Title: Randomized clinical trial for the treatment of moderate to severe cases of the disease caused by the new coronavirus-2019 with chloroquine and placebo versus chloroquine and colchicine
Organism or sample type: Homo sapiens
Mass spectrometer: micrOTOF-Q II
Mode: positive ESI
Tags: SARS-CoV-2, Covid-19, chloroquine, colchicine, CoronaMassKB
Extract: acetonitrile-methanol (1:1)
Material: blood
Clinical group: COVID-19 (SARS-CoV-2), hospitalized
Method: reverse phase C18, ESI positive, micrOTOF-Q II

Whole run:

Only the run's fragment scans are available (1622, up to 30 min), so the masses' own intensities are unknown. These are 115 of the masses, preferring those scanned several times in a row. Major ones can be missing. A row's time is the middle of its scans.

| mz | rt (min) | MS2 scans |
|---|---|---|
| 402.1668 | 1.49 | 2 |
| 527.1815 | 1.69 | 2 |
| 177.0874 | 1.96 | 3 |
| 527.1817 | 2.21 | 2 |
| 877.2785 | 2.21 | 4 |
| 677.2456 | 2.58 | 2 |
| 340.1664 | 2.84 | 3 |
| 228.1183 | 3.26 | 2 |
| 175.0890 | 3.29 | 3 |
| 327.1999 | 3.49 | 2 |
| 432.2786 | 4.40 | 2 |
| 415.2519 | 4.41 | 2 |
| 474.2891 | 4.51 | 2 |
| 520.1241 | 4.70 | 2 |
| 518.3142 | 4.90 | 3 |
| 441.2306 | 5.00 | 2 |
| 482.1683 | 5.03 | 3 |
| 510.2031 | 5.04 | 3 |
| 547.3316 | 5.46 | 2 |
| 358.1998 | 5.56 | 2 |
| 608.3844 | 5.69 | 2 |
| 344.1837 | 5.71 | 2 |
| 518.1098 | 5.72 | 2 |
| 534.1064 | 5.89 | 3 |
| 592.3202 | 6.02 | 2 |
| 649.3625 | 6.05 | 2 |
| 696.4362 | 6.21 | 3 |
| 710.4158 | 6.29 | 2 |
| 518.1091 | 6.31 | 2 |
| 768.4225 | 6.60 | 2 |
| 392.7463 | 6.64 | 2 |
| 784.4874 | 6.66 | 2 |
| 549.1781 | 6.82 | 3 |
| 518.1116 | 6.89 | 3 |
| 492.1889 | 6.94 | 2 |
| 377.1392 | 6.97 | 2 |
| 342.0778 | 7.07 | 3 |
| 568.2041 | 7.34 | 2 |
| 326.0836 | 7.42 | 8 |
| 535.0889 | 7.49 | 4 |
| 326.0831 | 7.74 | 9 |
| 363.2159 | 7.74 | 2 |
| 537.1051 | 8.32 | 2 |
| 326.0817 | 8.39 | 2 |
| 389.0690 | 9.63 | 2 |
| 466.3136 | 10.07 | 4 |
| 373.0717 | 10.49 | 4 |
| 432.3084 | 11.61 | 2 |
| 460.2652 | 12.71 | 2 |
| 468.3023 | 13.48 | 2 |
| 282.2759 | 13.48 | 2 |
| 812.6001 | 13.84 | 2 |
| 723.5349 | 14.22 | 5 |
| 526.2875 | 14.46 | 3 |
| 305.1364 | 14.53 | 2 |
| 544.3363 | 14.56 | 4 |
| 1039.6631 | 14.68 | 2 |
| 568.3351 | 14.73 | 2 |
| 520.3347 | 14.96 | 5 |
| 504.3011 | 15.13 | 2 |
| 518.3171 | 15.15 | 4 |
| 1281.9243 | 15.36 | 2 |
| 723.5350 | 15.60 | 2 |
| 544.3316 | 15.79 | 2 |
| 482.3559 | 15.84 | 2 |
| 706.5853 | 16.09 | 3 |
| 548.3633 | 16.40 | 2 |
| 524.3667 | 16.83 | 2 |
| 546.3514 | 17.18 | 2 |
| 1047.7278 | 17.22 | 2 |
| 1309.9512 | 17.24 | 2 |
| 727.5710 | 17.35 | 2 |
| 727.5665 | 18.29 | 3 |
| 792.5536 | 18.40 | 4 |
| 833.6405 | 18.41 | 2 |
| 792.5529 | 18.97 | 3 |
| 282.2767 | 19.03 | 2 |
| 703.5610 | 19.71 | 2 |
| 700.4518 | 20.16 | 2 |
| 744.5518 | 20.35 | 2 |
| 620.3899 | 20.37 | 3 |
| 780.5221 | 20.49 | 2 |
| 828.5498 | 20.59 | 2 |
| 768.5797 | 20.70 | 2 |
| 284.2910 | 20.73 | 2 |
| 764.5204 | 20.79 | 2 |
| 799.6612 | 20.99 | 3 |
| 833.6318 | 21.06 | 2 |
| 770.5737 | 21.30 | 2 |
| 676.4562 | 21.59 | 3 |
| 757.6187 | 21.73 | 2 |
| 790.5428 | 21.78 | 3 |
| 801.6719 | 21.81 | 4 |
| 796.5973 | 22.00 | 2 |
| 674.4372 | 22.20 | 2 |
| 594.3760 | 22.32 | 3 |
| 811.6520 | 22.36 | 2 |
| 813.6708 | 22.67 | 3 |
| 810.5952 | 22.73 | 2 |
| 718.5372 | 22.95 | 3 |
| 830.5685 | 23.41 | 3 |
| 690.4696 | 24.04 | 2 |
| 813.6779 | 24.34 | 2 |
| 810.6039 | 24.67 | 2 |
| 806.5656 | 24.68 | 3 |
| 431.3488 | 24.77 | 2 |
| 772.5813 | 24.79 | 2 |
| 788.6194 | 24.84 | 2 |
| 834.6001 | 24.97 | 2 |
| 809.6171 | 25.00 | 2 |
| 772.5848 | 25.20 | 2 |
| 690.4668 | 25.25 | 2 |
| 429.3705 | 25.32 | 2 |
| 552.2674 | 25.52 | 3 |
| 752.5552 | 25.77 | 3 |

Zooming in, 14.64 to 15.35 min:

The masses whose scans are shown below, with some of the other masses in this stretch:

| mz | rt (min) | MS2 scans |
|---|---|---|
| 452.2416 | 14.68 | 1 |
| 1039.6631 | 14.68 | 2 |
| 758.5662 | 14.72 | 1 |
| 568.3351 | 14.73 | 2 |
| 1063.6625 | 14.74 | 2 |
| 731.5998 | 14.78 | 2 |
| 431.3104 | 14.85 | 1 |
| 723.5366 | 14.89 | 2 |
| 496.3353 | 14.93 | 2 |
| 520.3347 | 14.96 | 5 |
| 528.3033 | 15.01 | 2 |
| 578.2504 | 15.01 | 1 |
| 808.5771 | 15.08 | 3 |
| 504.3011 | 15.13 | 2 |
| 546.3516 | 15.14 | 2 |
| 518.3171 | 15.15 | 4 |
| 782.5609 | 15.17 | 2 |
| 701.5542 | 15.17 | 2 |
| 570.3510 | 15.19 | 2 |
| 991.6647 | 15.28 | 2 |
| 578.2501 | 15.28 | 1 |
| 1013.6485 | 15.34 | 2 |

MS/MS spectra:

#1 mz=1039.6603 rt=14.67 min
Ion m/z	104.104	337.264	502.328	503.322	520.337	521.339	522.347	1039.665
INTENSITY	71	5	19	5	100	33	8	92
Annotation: Tentative composition C52H101N2O14P2+. This ion alone may not settle the call. Much of the strong signal is not assigned to this ion.

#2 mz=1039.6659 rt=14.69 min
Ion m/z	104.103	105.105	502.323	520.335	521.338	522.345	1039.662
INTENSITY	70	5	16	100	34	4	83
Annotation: The ion is C52H101N2O14P2+. This ion alone may not settle the call. Much of the strong signal is not assigned to this ion.

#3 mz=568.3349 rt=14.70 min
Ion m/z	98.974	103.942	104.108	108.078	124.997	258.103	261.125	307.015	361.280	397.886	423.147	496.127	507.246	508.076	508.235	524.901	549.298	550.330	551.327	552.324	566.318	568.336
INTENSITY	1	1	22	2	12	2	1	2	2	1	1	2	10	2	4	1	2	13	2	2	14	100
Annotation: Tentative composition C30H51NO7P+.

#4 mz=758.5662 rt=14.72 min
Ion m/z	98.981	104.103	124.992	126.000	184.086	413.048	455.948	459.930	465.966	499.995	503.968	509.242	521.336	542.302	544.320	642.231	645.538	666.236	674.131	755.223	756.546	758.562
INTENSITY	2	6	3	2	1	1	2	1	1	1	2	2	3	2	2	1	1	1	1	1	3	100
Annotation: Tentative composition C42H81NO8P+.

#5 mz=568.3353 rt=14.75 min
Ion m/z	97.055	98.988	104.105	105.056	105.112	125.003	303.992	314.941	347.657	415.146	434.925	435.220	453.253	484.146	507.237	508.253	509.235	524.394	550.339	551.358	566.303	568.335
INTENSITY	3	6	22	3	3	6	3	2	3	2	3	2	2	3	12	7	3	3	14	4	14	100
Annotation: Tentative composition C30H51NO7P+. This scan alone may not settle the call.

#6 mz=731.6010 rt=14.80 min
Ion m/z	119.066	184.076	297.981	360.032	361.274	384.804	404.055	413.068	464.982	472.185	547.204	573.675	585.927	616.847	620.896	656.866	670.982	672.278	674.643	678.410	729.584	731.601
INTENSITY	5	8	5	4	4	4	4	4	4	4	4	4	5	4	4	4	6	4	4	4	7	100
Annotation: Tentatively the lipid SM 36:1;O2 (C41H84N2O6P, [M]+).

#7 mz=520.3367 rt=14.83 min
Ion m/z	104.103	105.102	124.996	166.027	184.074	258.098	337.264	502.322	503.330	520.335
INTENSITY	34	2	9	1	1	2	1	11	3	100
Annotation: The ion is C26H51NO7P+.

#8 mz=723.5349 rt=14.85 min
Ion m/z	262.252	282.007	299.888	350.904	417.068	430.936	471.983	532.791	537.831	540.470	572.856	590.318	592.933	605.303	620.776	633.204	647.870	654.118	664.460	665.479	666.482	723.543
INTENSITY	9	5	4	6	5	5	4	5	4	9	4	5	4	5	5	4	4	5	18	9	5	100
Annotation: Tentative composition C39H77N2NaO6P+. This ion alone may not settle the call.

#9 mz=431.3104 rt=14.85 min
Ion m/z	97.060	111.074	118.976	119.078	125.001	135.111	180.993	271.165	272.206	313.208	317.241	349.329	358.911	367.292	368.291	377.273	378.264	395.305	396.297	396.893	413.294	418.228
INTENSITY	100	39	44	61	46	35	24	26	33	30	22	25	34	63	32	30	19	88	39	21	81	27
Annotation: Precursor loses CH2O2 + H2O to 367.292. Low-mass fragments fit 135.111 C5H15N2O2+. No formula scored well. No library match.

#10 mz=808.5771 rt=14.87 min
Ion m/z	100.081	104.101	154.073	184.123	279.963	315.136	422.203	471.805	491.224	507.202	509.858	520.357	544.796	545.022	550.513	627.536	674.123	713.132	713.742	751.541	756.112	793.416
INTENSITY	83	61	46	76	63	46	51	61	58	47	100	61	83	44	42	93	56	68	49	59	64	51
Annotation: Tentative composition C44H84NNaO8P+. This ion alone may not settle the call. Much of the strong signal is not assigned to this ion.

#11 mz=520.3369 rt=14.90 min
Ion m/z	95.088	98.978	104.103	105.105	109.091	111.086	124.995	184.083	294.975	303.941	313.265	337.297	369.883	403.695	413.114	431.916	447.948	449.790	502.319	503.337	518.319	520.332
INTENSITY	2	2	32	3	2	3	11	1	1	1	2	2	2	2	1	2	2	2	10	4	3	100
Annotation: Tentative composition C26H51NO7P+.

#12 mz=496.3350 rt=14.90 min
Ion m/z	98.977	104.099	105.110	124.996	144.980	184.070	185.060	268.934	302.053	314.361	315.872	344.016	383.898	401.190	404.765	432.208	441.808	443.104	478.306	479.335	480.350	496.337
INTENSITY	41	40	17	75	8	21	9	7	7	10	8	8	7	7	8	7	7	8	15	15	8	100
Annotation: Tentative composition C24H51NO7P+. This scan alone may not settle the call.

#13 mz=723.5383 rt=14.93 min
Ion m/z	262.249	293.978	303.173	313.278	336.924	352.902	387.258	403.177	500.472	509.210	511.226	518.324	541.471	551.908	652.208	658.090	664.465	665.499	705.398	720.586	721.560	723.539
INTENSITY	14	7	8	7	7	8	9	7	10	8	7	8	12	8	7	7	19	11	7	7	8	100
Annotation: Tentative composition C39H77N2NaO6P+. This ion alone may not settle the call.

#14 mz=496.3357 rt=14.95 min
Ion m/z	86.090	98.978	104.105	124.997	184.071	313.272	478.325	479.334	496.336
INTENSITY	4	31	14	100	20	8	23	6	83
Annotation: The ion is C24H51NO7P+.

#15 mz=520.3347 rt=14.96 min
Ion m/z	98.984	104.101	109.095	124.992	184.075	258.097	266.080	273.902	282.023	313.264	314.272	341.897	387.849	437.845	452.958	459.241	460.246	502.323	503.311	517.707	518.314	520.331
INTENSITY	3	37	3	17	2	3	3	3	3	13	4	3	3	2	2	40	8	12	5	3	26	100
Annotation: Precursor loses NH3 to 503.311, H2O to 502.323. No formula scored well. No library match.

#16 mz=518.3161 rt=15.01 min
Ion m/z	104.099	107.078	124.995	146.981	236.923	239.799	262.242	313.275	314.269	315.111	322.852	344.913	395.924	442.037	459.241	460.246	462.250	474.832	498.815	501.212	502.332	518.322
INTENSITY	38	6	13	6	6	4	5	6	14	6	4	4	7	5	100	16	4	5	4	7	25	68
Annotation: Tentative composition C24H50NNaO7P+. This scan alone may not settle the call. Much of the strong signal is not assigned to this ion.

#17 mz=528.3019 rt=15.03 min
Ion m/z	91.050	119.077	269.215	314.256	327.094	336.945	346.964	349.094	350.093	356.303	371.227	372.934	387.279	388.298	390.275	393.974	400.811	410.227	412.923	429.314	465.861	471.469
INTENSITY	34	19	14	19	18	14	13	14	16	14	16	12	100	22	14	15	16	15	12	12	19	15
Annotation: Tentative composition C27H47NO7P+. This scan alone may not settle the call.

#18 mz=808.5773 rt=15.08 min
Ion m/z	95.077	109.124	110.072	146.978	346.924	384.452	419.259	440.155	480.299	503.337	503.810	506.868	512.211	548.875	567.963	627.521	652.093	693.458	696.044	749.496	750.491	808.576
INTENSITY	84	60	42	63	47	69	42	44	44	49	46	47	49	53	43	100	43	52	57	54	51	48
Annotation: Tentative composition C44H84NNaO8P+. This ion alone may not settle the call. Much of the strong signal is not assigned to this ion.

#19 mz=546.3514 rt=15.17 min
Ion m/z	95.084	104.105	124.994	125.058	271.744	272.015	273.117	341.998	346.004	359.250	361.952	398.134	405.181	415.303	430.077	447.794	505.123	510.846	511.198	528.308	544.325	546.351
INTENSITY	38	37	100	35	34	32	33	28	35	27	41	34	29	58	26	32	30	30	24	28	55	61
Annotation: Tentative composition C28H53NO7P+. This scan alone may not settle the call. Much of the strong signal is not assigned to this ion.

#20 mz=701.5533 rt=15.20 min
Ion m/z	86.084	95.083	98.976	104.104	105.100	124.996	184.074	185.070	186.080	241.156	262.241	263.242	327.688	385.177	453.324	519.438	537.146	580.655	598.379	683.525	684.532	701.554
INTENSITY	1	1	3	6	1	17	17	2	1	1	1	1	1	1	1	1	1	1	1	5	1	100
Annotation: Fragments are those of a sphingomyelin. Mass fits SM 34:2;O2, C39H77N2O6P, as [M+H]+.
Assigned peaks:
105.100 C4H13N2O+
684.532 C39H75NO6P+ loss of NH3
701.554 C39H78N2O6P+ (precursor)

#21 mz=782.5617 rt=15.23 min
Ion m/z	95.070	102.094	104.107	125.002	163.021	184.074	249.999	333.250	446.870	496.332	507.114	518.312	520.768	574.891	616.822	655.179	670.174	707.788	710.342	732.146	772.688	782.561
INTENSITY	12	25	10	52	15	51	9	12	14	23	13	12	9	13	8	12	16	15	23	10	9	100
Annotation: Tentative composition C44H81NO8P+.

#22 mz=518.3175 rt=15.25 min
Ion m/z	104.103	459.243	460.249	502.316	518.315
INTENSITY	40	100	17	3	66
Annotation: Likely the lipid LPC 16:0 (C24H50NO7P, [M+Na]+). This scan alone may not settle the call. Confidence 0.71.
Assigned peaks:
459.243 C21H41NaO7P+ loss of C3H9N
518.315 C24H50NNaO7P+ (precursor)

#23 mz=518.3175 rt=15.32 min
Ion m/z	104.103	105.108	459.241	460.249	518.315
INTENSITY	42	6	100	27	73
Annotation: Tentative composition C24H50NNaO7P+. This scan alone may not settle the call. Much of the strong signal is not assigned to this ion.

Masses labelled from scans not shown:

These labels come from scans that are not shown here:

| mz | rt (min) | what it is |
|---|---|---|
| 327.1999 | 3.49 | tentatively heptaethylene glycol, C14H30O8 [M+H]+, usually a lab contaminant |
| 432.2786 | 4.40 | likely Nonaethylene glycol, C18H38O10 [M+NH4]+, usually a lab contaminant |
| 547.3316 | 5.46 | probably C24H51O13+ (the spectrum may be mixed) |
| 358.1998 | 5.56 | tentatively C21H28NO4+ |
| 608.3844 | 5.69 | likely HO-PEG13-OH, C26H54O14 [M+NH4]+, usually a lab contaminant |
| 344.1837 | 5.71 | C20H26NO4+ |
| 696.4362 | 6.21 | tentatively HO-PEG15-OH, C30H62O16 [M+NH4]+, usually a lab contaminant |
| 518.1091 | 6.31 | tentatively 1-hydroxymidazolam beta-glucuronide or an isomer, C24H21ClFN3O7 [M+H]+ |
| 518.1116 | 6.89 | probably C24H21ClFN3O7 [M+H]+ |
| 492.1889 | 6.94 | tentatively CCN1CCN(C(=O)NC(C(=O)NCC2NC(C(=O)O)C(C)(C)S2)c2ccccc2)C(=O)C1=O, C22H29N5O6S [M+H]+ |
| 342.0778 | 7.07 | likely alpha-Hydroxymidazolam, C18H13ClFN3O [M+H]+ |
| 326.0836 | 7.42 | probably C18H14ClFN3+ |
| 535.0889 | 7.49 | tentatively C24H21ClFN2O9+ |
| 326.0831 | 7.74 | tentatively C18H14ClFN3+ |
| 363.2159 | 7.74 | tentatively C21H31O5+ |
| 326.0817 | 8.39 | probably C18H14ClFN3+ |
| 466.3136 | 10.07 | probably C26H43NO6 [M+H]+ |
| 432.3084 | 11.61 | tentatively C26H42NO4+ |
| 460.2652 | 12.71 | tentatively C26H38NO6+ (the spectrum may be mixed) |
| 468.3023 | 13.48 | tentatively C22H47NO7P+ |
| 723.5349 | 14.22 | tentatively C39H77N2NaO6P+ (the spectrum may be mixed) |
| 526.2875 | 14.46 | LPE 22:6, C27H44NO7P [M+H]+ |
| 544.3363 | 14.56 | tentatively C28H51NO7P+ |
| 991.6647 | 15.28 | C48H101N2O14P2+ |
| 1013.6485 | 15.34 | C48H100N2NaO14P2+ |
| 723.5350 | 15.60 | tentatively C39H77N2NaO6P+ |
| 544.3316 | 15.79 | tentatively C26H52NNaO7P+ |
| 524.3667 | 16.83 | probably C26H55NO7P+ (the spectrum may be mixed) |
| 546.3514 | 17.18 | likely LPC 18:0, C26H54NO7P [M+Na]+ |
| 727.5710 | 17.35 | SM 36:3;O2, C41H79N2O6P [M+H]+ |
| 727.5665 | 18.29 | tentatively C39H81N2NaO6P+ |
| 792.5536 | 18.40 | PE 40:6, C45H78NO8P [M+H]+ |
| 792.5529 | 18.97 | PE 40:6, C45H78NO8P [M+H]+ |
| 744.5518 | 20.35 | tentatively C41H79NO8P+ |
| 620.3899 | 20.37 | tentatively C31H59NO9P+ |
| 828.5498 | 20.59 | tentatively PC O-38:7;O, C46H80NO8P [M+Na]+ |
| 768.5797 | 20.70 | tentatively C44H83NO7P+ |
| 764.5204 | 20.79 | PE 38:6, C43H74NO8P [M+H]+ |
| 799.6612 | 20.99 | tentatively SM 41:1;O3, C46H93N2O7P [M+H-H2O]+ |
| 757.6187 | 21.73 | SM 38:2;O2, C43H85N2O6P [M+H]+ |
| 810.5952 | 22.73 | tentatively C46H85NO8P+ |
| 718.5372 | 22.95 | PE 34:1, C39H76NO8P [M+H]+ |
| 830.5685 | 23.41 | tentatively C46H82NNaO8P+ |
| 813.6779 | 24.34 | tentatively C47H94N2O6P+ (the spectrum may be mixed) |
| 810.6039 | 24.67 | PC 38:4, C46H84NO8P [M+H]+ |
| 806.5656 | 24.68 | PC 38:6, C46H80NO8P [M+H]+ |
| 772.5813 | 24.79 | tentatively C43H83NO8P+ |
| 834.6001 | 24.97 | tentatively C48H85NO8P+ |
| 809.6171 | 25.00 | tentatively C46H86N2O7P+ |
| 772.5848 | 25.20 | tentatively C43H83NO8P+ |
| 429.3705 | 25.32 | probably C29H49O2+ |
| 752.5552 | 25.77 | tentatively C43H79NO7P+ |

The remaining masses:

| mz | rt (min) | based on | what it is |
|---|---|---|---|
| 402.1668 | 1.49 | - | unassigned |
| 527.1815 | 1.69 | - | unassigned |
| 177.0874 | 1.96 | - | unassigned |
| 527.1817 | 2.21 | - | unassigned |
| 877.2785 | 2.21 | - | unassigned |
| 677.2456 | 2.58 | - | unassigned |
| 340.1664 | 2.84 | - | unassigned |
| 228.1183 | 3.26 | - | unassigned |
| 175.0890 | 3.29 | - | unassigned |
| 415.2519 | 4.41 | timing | probably [M+H]+ of the molecule that gives 432.2786 (likely Nonaethylene glycol), usually a lab contaminant |
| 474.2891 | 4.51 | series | likely an ethoxylated polymer, one of a series 44.026 Da apart in neutral mass |
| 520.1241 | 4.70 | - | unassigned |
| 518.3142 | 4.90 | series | likely an ethoxylated polymer, one of a series 44.026 Da apart in neutral mass |
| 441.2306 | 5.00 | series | likely an ethoxylated polymer, one of a series 44.026 Da apart in neutral mass |
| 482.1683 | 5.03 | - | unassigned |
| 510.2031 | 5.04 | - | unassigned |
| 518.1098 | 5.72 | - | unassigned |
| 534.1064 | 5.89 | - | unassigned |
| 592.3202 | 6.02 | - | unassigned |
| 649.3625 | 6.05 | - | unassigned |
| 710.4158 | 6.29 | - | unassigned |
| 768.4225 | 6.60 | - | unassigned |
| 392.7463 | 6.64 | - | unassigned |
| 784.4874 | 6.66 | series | likely an ethoxylated polymer, one of a series 44.026 Da apart in neutral mass |
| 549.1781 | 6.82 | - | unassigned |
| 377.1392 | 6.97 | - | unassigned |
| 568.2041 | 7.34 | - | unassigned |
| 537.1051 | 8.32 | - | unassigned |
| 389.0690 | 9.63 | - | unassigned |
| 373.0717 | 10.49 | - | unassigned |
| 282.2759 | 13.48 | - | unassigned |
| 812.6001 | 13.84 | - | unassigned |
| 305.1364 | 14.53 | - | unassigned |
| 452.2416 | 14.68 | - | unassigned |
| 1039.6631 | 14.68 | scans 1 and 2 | tentatively C52H101N2O14P2+ (the spectrum may be mixed) |
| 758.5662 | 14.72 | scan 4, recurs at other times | tentatively C42H81NO8P+ (perhaps background, or a peak's tail) |
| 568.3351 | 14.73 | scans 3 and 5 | tentatively C30H51NO7P+ |
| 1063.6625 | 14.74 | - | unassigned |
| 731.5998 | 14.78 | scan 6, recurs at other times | tentatively SM 36:1;O2, C41H84N2O6P [M]+ (perhaps background, or a peak's tail) |
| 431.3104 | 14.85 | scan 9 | unassigned |
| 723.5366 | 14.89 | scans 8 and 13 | tentatively C39H77N2NaO6P+ |
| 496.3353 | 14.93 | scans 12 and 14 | tentatively C24H51NO7P+ |
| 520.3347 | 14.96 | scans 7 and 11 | probably C26H51NO7P+ |
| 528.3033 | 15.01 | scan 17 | tentatively C27H47NO7P+ |
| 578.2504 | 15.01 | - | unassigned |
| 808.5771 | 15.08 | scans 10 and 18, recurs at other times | tentatively C44H84NNaO8P+ (the spectrum may be mixed) (perhaps background, or a peak's tail) |
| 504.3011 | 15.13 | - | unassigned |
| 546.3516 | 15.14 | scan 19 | tentatively C28H53NO7P+ (the spectrum may be mixed) |
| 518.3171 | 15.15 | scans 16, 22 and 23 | likely LPC 16:0, C24H50NO7P [M+Na]+ |
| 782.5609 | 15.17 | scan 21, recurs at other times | tentatively C44H81NO8P+ (perhaps background, or a peak's tail) |
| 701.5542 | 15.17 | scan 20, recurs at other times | SM 34:2;O2, C39H77N2O6P [M+H]+ (perhaps background, or a peak's tail) |
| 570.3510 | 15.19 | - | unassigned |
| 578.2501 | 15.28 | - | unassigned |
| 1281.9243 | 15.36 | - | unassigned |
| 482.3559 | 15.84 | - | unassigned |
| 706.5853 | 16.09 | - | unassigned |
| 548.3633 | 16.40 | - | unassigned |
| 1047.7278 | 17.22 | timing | probably [2M+H]+ of the molecule that gives 546.3514 (likely LPC 18:0) |
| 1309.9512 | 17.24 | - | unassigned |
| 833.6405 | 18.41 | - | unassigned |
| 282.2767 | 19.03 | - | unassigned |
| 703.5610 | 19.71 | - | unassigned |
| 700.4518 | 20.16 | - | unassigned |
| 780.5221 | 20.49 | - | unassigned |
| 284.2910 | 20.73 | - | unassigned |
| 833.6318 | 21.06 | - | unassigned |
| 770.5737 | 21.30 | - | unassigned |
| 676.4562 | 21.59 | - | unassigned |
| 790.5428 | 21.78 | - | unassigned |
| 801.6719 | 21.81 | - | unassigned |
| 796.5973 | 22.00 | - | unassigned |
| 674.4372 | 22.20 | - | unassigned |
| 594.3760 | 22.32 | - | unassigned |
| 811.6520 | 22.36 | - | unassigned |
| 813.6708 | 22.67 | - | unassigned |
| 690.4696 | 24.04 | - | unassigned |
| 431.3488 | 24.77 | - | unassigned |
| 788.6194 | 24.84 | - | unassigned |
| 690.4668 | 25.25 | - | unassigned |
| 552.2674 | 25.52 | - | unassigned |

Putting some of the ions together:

- At 4.40 min, 2 masses probably come from one molecule, likely Nonaethylene glycol (C18H38O10), usually a lab contaminant: 432.2786 [M+NH4]+ and 415.2519 [M+H]+.
- At 17.18 min, 2 masses probably come from one molecule, likely LPC 18:0 (C26H54NO7P): 546.3514 [M+Na]+ and 1047.7278 [2M+H]+.